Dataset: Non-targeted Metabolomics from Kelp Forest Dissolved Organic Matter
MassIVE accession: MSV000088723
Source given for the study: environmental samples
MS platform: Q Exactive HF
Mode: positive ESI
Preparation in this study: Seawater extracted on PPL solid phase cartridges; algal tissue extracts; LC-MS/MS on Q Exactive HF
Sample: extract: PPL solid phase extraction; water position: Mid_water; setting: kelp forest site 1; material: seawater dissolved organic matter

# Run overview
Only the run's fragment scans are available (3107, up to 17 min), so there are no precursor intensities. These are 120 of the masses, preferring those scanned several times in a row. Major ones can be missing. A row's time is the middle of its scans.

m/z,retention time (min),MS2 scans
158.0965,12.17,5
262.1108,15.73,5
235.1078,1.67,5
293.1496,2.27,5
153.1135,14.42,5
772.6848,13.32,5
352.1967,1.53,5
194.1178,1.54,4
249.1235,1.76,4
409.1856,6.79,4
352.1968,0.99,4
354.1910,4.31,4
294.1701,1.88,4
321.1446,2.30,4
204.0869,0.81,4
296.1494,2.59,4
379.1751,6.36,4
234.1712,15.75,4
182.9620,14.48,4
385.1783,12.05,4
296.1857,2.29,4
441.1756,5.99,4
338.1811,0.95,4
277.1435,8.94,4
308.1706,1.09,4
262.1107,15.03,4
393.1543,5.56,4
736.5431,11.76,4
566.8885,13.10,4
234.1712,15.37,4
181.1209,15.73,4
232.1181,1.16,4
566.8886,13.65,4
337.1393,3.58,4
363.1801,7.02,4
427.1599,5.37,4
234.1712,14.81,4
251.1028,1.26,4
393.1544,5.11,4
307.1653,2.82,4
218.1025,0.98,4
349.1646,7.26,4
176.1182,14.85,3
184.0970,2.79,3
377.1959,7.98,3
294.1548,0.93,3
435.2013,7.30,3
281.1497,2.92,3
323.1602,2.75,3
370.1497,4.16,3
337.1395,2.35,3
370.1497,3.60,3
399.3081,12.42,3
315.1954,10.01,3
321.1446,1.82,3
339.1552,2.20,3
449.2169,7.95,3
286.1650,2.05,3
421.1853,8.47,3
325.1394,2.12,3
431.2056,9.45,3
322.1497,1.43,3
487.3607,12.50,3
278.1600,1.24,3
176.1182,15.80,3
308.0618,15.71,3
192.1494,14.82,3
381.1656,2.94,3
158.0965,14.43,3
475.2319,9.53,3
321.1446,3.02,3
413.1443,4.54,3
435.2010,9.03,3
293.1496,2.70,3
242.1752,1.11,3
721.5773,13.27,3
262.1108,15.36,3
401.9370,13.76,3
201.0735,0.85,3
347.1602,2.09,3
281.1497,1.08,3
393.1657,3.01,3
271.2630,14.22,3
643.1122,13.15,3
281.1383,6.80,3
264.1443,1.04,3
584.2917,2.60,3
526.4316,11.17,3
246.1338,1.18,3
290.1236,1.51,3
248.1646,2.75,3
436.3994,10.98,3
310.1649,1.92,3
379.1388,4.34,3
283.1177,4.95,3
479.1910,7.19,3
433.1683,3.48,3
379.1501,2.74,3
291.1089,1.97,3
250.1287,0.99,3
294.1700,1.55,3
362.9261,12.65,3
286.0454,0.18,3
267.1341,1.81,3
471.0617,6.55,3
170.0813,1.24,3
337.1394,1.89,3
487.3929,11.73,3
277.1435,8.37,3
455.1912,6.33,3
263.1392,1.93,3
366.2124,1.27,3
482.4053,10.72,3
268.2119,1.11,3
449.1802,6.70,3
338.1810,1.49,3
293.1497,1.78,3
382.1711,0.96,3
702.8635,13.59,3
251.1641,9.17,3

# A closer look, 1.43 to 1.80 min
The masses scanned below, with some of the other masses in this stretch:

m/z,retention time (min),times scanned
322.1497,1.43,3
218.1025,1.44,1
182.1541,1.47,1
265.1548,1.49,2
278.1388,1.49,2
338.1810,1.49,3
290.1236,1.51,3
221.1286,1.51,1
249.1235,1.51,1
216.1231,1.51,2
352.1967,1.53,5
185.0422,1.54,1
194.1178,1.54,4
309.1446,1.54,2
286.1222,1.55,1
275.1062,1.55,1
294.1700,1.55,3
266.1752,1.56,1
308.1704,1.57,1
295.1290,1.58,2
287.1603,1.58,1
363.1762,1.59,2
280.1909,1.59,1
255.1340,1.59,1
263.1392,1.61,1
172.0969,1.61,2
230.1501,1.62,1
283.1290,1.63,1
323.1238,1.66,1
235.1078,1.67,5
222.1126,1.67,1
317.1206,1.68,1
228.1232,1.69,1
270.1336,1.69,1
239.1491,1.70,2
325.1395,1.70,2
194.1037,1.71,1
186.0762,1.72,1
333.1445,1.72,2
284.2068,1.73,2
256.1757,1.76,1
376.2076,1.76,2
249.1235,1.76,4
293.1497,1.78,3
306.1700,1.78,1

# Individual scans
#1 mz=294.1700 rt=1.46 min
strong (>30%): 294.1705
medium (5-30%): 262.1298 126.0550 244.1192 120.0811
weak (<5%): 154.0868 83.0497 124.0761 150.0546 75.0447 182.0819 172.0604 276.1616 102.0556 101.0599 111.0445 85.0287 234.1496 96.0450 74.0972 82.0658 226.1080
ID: The ion is C16H24NO4+. This scan alone may not settle the call.
Peaks: 74.0972 = C4H12N+ | 75.0447 = C3H7O2+ | 82.0658 = C5H8N+ | 83.0497 = C5H7O+ | 85.0287 = C4H5O2+ | 96.0450 = C5H6NO+ (loss of C11H18O3) | 101.0599 = C5H9O2+ (loss of C11H15NO2) | 102.0556 = C4H8NO2+ (loss of C12H16O2) | 111.0445 = C6H7O2+ (loss of C10H17NO2) | 120.0811 = C8H10N+ (loss of C8H14O4) | 124.0761 = C7H10NO+ (loss of C9H14O3) | 126.0550 = C6H8NO2+ (loss of C10H16O2) | 150.0546 = C8H8NO2+ (loss of C8H16O2) | 154.0868 = C8H12NO2+ (loss of C8H12O2) | 172.0604 = C7H10NO4+ (loss of C9H14) | 182.0819 = C9H12NO3+ (loss of C7H12O) | 226.1080 = C11H16NO4+ (loss of C5H8) | 234.1496 = C14H20NO2+ (loss of C2H4O2) | 294.1705 = precursor

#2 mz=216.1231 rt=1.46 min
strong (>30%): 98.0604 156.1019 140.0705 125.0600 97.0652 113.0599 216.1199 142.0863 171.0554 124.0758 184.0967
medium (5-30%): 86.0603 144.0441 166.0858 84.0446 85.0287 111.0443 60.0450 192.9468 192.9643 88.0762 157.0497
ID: The ion is C10H18NO4+.
Peaks: 60.0450 = C2H6NO+ (loss of C8H12O3) | 84.0446 = C4H6NO+ (loss of C6H12O3) | 85.0287 = C4H5O2+ (loss of C6H13NO2) | 86.0603 = C4H8NO+ (loss of C6H10O3) | 88.0762 = C4H10NO+ (loss of C6H8O3) | 97.0652 = C6H9O+ (loss of C4H9NO3) | 98.0604 = C5H8NO+ (loss of C5H10O3) | 111.0443 = C6H7O2+ (loss of C4H11NO2) | 113.0599 = C6H9O2+ (loss of C4H9NO2) | 124.0758 = C7H10NO+ (loss of C3H8O3) | 125.0600 = C7H9O2+ (loss of C3H9NO2) | 140.0705 = C7H10NO2+ (loss of C3H8O2) | 142.0863 = C7H12NO2+ (loss of C3H6O2) | 156.1019 = C8H14NO2+ (loss of C2H4O2) | 157.0497 = C7H9O4+ (loss of C3H9N) | 166.0858 = C9H12NO2+ | 184.0967 = C9H14NO3+ (loss of CH4O)

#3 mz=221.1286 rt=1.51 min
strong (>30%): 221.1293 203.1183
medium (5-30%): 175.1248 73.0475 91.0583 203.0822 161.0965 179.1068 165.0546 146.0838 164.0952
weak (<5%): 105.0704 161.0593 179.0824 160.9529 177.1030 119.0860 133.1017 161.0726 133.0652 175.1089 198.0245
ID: Likely formula C12H16N2O2 ([M+H]+, ion C12H17N2O2+). This scan alone may not settle the call.
Peaks: 105.0704 = C8H9+ (loss of C4H8N2O2) | 119.0860 = C9H11+ (loss of C3H6N2O2) | 133.0652 = C9H9O+ (loss of C3H8N2O) | 133.1017 = C10H13+ (loss of C2H4N2O2) | 146.0838 = C9H10N2+• | 161.0593 = C10H9O2+ (loss of C2H8N2) | 161.0965 = C11H13O+ (loss of CH4N2O) | 164.0952 = C9H12N2O+• | 177.1030 = C10H13N2O+ (loss of C2H4O) | 179.0824 = C9H11N2O2+ (loss of C3H6) | 179.1068 = C11H15O2+ (loss of CH2N2) | 203.1183 = C12H15N2O+ (loss of H2O) | 221.1293 = precursor

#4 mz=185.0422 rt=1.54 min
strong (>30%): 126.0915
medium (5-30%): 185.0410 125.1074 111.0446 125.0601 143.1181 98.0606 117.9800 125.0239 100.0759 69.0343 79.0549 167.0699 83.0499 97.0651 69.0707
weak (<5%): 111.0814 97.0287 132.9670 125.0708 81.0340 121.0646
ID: Best ion formula, uncertain: C6H10NaO5+. This spectrum alone may not be enough to confirm it. Some main peaks are unassigned, so the spectrum may be mixed.

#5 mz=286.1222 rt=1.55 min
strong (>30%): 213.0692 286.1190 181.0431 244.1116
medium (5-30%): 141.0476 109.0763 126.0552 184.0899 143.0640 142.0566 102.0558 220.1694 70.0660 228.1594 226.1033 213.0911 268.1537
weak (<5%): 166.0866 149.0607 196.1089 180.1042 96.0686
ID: Mass differences fit C2H2O to 244.1116. Low-mass fragments fit 126.0552 C6H8NO2+, 109.0763 C6H9N2+. Ranked ion formulas (unconfirmed): C12H20N3O3S+, score 0.44.

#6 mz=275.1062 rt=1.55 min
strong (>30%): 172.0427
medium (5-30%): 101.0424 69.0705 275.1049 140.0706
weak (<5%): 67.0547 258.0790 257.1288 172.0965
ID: Best ion formula, uncertain: C11H19N2O4S+.
Peaks: 67.0547 = C5H7+ | 69.0705 = C5H9+ | 101.0424 = C5H9S+ (loss of C6H10N2O4) | 140.0706 = C7H10NO2+ (loss of C4H9NO2S) | 172.0427 = C7H10NO2S+ (loss of C4H9NO2) | 275.1049 = precursor

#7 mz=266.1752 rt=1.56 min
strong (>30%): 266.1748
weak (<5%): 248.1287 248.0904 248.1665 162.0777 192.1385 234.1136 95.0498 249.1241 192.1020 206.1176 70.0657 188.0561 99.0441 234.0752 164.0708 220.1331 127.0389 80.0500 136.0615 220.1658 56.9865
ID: Best ion formula, uncertain: C15H24NO3+.

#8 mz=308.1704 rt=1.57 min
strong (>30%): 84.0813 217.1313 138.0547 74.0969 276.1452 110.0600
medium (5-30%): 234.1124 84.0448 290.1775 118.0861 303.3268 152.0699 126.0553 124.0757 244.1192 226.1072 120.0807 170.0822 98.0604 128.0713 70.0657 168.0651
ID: Best ion formula, uncertain: C13H26NO7+.
Peaks: 70.0657 = C4H8N+ | 74.0969 = C4H12N+ | 84.0448 = C4H6NO+ | 84.0813 = C5H10N+ | 98.0604 = C5H8NO+ | 110.0600 = C6H8NO+ | 118.0861 = C5H12NO2+ (loss of C8H14O5) | 120.0807 = C8H10N+ | 124.0757 = C7H10NO+ | 126.0553 = C6H8NO2+ | 128.0713 = C6H10NO2+ (loss of C7H16O5) | 138.0547 = C7H8NO2+ | 152.0699 = C8H10NO2+ | 168.0651 = C8H10NO3+ | 226.1072 = C11H16NO4+ | 244.1192 = C11H18NO5+ | 276.1452 = C12H22NO6+ (loss of CH4O)
Ranked candidates for C13H25NO7 [M+H]+: 6% COCCCCOC1OC(CO)C(O)C(O)C1NC(C)=O | 5% CCCOCCOC1OC(CO)C(O)C(O)C1NC(C)=O | 89% none of these

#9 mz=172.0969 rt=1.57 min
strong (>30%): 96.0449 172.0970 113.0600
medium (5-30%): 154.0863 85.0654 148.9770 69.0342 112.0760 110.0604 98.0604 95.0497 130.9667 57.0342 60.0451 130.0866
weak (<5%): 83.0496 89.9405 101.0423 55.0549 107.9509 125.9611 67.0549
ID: The ion is C8H14NO3+.
Peaks: 55.0549 = C4H7+ (loss of C4H7NO3) | 57.0342 = C3H5O+ (loss of C5H9NO2) | 60.0451 = C2H6NO+ (loss of C6H8O2) | 67.0549 = C5H7+ (loss of C3H7NO3) | 69.0342 = C4H5O+ (loss of C4H9NO2) | 83.0496 = C5H7O+ (loss of C3H7NO2) | 85.0654 = C5H9O+ (loss of C3H5NO2) | 95.0497 = C6H7O+ (loss of C2H7NO2) | 96.0449 = C5H6NO+ (loss of C3H8O2) | 98.0604 = C5H8NO+ (loss of C3H6O2) | 110.0604 = C6H8NO+ (loss of C2H6O2) | 112.0760 = C6H10NO+ (loss of C2H4O2) | 113.0600 = C6H9O2+ (loss of C2H5NO) | 130.0866 = C6H12NO2+ (loss of C2H2O) | 154.0863 = C8H12NO2+ (loss of H2O) | 172.0970 = precursor

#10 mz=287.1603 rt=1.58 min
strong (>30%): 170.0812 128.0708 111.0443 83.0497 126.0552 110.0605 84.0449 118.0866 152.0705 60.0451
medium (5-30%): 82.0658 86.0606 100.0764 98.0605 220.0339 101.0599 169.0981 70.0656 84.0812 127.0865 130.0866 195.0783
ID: The ion is C13H23N2O5+.
Peaks: 60.0451 = C2H6NO+ | 70.0656 = C4H8N+ | 82.0658 = C5H8N+ | 83.0497 = C5H7O+ | 84.0449 = C4H6NO+ | 84.0812 = C5H10N+ | 86.0606 = C4H8NO+ | 98.0605 = C5H8NO+ (loss of C8H15NO4) | 100.0764 = C5H10NO+ (loss of C8H13NO4) | 101.0599 = C5H9O2+ (loss of C8H14N2O3) | 110.0605 = C6H8NO+ (loss of C7H15NO4) | 111.0443 = C6H7O2+ (loss of C7H16N2O3) | 118.0866 = C5H12NO2+ (loss of C8H11NO3) | 126.0552 = C6H8NO2+ (loss of C7H15NO3) | 127.0865 = C6H11N2O+ (loss of C7H12O4) | 128.0708 = C6H10NO2+ (loss of C7H13NO3) | 130.0866 = C6H12NO2+ (loss of C7H11NO3) | 152.0705 = C8H10NO2+ (loss of C5H13NO3) | 169.0981 = C8H13N2O2+ (loss of C5H10O3) | 170.0812 = C8H12NO3+ (loss of C5H11NO2)

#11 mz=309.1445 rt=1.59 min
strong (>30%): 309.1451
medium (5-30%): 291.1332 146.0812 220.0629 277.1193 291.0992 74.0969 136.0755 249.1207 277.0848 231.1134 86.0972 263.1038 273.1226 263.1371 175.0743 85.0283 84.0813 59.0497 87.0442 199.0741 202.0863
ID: Best ion formula, uncertain: C15H21N2O5+. This scan alone may not settle the call.

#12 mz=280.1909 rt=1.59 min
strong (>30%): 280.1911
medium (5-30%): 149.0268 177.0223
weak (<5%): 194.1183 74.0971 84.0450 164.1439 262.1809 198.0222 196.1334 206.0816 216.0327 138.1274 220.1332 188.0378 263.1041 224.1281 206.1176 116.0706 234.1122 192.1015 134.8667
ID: Likely formula C16H25NO3 ([M+H]+, ion C16H26NO3+).

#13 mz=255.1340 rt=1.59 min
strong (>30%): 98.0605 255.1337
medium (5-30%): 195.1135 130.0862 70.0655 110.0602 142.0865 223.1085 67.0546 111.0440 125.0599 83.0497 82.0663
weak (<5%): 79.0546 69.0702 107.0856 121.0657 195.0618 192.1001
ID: Likely formula C12H18N2O4 ([M+H]+, ion C12H19N2O4+). Likely class: Carboxylic acids and derivatives.
Peaks: 67.0546 = C5H7+ (loss of C7H12N2O4) | 69.0702 = C5H9+ (loss of C7H10N2O4) | 70.0655 = C4H8N+ (loss of C8H11NO4) | 79.0546 = C6H7+ (loss of C6H12N2O4) | 83.0497 = C5H7O+ (loss of C7H12N2O3) | 98.0605 = C5H8NO+ (loss of C7H11NO3) | 107.0856 = C8H11+ (loss of C4H8N2O4) | 110.0602 = C6H8NO+ (loss of C6H11NO3) | 111.0440 = C6H7O2+ (loss of C6H12N2O2) | 121.0657 = C8H9O+ (loss of C4H10N2O3) | 125.0599 = C7H9O2+ (loss of C5H10N2O2) | 130.0862 = C6H12NO2+ (loss of C6H7NO2) | 142.0865 = C7H12NO2+ (loss of C5H7NO2) | 195.1135 = C10H15N2O2+ (loss of C2H4O2) | 223.1085 = C11H15N2O3+ (loss of CH4O) | 255.1337 = precursor
Ranked candidates for C12H18N2O4 [M+H]+: 27% COC(=O)C1CCCN1C(=O)C1CCCC(=O)N1 | 73% none of these

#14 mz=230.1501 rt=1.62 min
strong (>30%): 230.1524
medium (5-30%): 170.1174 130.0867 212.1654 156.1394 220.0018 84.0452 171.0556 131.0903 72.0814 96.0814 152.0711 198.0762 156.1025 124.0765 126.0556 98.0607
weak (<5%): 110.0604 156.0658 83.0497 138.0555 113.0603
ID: Low-mass fragments fit 170.1174 C9H16NO2+, 156.1025 C8H14NO2+, 156.0658 C7H10NO3+, 130.0867 C6H12NO2+, 126.0556 C6H8NO2+, 113.0603 C6H9O2+, 110.0604 C6H8NO+, 98.0607 C5H8NO+, 96.0814 C6H10N+, 83.0497 C5H7O+.

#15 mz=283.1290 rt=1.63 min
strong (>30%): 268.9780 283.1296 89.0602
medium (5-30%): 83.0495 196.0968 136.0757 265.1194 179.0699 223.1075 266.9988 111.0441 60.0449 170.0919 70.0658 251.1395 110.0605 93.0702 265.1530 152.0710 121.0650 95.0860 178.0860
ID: Likely formula C13H18N2O5 ([M+H]+, ion C13H19N2O5+). Likely class: Carboxylic acids and derivatives. This scan alone may not settle the call.
Peaks: 60.0449 = C2H6NO+ | 70.0658 = C4H8N+ | 83.0495 = C5H7O+ | 89.0602 = C4H9O2+ (loss of C9H10N2O3) | 93.0702 = C7H9+ (loss of C6H10N2O5) | 95.0860 = C7H11+ (loss of C6H8N2O5) | 110.0605 = C6H8NO+ (loss of C7H11NO4) | 111.0441 = C6H7O2+ (loss of C7H12N2O3) | 121.0650 = C8H9O+ (loss of C5H10N2O4) | 136.0757 = C8H10NO+ (loss of C5H9NO4) | 152.0710 = C8H10NO2+ (loss of C5H9NO3) | 178.0860 = C10H12NO2+ (loss of C3H7NO3) | 179.0699 = C10H11O3+ (loss of C3H8N2O2) | 196.0968 = C10H14NO3+ (loss of C3H5NO2) | 223.1075 = C11H15N2O3+ (loss of C2H4O2) | 265.1194 = C13H17N2O4+ (loss of H2O) | 283.1296 = precursor

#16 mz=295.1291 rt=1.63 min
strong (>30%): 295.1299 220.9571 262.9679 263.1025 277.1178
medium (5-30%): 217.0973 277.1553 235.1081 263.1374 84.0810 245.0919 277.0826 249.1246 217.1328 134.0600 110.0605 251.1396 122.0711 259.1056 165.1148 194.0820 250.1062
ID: Likely formula C14H18N2O5 ([M+H]+, ion C14H19N2O5+).
Peaks: 84.0810 = C5H10N+ | 110.0605 = C6H8NO+ (loss of C8H11NO4) | 134.0600 = C8H8NO+ (loss of C6H11NO4) | 165.1148 = C10H15NO+• | 194.0820 = C10H12NO3+ (loss of C4H7NO2) | 217.0973 = C12H13N2O2+ (loss of C2H6O3) | 235.1081 = C12H15N2O3+ (loss of C2H4O2) | 245.0919 = C13H13N2O3+ | 249.1246 = C13H17N2O3+ (loss of CH2O2) | 251.1396 = C13H19N2O3+ (loss of CO2) | 263.1025 = C13H15N2O4+ (loss of CH4O) | 277.1178 = C14H17N2O4+ (loss of H2O) | 295.1299 = precursor
Ranked candidates for C14H18N2O5 [M+H]+: 13% NC(=O)CCC(NC(Cc1ccccc1)C(=O)O)C(=O)O | 7% Aspartame, COC(=O)C(Cc1ccccc1)NC(=O)C(N)CC(=O)O | 80% none of these

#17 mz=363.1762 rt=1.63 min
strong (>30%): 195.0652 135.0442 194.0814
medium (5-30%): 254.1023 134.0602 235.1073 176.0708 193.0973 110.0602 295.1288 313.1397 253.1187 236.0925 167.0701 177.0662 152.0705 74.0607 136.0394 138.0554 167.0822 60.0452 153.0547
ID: Likely formula C15H26N2O8 ([M+H]+, ion C15H27N2O8+). Likely class: Organooxygen compounds.
Peaks: 60.0452 = C2H6NO+ | 74.0607 = C3H8NO+ | 110.0602 = C6H8NO+ | 134.0602 = C8H8NO+ | 135.0442 = C8H7O2+ | 136.0394 = C7H6NO2+ | 138.0554 = C7H8NO2+ | 152.0705 = C8H10NO2+ | 153.0547 = C8H9O3+ | 167.0701 = C9H11O3+ (loss of C6H16N2O5) | 167.0822 = C8H11N2O2+ (loss of C7H16O6) | 176.0708 = C10H10NO2+ | 177.0662 = C9H9N2O2+ | 193.0973 = C10H13N2O2+ | 194.0814 = C10H12NO3+ | 195.0652 = C10H11O4+ | 235.1073 = C12H15N2O3+ | 236.0925 = C12H14NO4+ | 253.1187 = C12H17N2O4+ | 254.1023 = C12H16NO5+ | 295.1288 = C14H19N2O5+ | 313.1397 = C14H21N2O6+
Ranked candidates for C15H26N2O8 [M+H]+: 14% COC(=O)C1(OC)CC(O)C(NC(C)=O)C(C(NC(C)=O)C(C)O)O1 (in silico) | 86% none of these

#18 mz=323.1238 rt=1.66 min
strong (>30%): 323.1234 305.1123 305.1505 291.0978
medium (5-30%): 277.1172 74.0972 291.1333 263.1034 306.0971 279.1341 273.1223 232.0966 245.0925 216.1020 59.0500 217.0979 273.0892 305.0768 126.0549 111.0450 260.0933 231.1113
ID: The ion is C15H19N2O6+.
Peaks: 59.0500 = C3H7O+ | 74.0972 = C4H12N+ | 111.0450 = C6H7O2+ | 126.0549 = C6H8NO2+ (loss of C9H11NO4) | 216.1020 = C13H14NO2+ (loss of C2H5NO4) | 217.0979 = C12H13N2O2+ (loss of C3H6O4) | 232.0966 = C13H14NO3+ (loss of C2H5NO3) | 245.0925 = C13H13N2O3+ (loss of C2H6O3) | 263.1034 = C13H15N2O4+ (loss of C2H4O2) | 279.1341 = C14H19N2O4+ (loss of CO2) | 291.0978 = C14H15N2O5+ (loss of CH4O) | 306.0971 = C15H16NO6+ (loss of NH3) | 323.1234 = precursor

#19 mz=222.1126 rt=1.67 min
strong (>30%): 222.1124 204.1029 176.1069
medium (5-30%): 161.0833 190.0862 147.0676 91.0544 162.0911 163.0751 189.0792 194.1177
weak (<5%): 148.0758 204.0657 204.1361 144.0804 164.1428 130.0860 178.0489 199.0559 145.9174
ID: Likely formula C12H15NO3 ([M+H]+, ion C12H16NO3+).
Peaks: 91.0544 = C7H7+ (loss of C5H9NO3) | 144.0804 = C10H10N+ (loss of C2H6O3) | 147.0676 = C9H9NO+• | 148.0758 = C9H10NO+ (loss of C3H6O2) | 161.0833 = C10H11NO+• | 162.0911 = C10H12NO+ (loss of C2H4O2) | 163.0751 = C10H11O2+ (loss of C2H5NO) | 176.1069 = C11H14NO+ (loss of CH2O2) | 190.0862 = C11H12NO2+ (loss of CH4O) | 194.1177 = C11H16NO2+ (loss of CO) | 204.1029 = C12H14NO2+ (loss of H2O) | 222.1124 = precursor

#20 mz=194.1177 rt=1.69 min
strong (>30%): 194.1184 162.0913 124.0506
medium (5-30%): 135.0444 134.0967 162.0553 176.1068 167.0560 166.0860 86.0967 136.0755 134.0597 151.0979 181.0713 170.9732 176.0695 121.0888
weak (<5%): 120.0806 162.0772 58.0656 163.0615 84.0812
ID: Likely formula C11H15NO2 ([M+H]+, ion C11H16NO2+).
Peaks: 58.0656 = C3H8N+ (loss of C8H8O2) | 84.0812 = C5H10N+ (loss of C6H6O2) | 86.0967 = C5H12N+ (loss of C6H4O2) | 120.0806 = C8H10N+ (loss of C3H6O2) | 121.0888 = C8H11N+• | 134.0597 = C8H8NO+ (loss of C3H8O) | 134.0967 = C9H12N+ (loss of C2H4O2) | 135.0444 = C8H7O2+ (loss of C3H9N) | 136.0755 = C8H10NO+ (loss of C3H6O) | 162.0913 = C10H12NO+ (loss of CH4O) | 166.0860 = C9H12NO2+ (loss of C2H4) | 176.1068 = C11H14NO+ (loss of H2O) | 194.1184 = precursor

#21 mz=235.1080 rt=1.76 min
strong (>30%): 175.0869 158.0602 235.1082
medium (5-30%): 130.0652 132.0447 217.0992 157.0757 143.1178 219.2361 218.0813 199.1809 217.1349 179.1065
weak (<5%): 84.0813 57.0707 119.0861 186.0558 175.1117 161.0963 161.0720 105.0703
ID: The ion is C12H15N2O3+.
Peaks: 57.0707 = C4H9+ (loss of C8H6N2O3) | 84.0813 = C5H10N+ (loss of C7H5NO3) | 119.0861 = C9H11+ (loss of C3H4N2O3) | 130.0652 = C9H8N+ (loss of C3H7NO3) | 132.0447 = C8H6NO+ (loss of C4H9NO2) | 157.0757 = C10H9N2+ (loss of C2H6O3) | 158.0602 = C10H8NO+ (loss of C2H7NO2) | 175.0869 = C10H11N2O+ (loss of C2H4O2) | 179.1065 = C11H15O2+ (loss of CN2O) | 218.0813 = C12H12NO3+ (loss of NH3) | 235.1082 = precursor

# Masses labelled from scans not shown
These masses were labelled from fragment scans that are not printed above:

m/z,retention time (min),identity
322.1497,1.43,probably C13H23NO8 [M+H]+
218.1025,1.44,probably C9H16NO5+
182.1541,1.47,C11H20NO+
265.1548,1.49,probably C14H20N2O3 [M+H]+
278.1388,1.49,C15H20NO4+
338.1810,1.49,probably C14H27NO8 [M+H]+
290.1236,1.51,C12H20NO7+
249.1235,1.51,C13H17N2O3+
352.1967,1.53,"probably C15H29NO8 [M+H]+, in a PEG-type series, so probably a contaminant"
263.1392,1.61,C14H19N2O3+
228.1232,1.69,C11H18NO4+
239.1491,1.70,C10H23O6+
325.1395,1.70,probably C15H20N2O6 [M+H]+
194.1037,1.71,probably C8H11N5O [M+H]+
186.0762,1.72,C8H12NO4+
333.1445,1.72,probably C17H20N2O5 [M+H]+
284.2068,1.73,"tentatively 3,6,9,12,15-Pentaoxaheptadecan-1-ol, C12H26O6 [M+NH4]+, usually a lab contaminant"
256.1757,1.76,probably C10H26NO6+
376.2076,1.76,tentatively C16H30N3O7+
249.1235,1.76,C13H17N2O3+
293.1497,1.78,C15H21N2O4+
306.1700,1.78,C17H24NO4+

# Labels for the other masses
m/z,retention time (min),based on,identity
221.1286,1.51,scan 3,probably C12H16N2O2 [M+H]+
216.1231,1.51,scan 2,C10H18NO4+
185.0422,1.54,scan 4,tentatively C6H10NaO5+ (the spectrum may be mixed)
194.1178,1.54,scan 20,probably C11H15NO2 [M+H]+
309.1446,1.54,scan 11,tentatively C15H21N2O5+
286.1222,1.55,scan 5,unlabelled
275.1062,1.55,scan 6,tentatively C11H19N2O4S+
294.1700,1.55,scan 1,probably C16H24NO4+
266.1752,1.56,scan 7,tentatively C15H24NO3+
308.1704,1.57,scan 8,"tentatively C13H26NO7+, in a PEG-type series, so probably a contaminant"
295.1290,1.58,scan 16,probably C14H18N2O5 [M+H]+
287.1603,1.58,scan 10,C13H23N2O5+
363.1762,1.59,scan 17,probably C15H26N2O8 [M+H]+
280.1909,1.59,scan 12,probably C16H25NO3 [M+H]+
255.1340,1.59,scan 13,probably C12H18N2O4 [M+H]+
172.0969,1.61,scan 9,C8H14NO3+
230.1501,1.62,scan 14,unlabelled
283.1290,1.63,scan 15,probably C13H18N2O5 [M+H]+
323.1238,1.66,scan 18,C15H19N2O6+
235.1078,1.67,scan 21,C12H15N2O3+
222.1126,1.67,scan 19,probably C12H15NO3 [M+H]+
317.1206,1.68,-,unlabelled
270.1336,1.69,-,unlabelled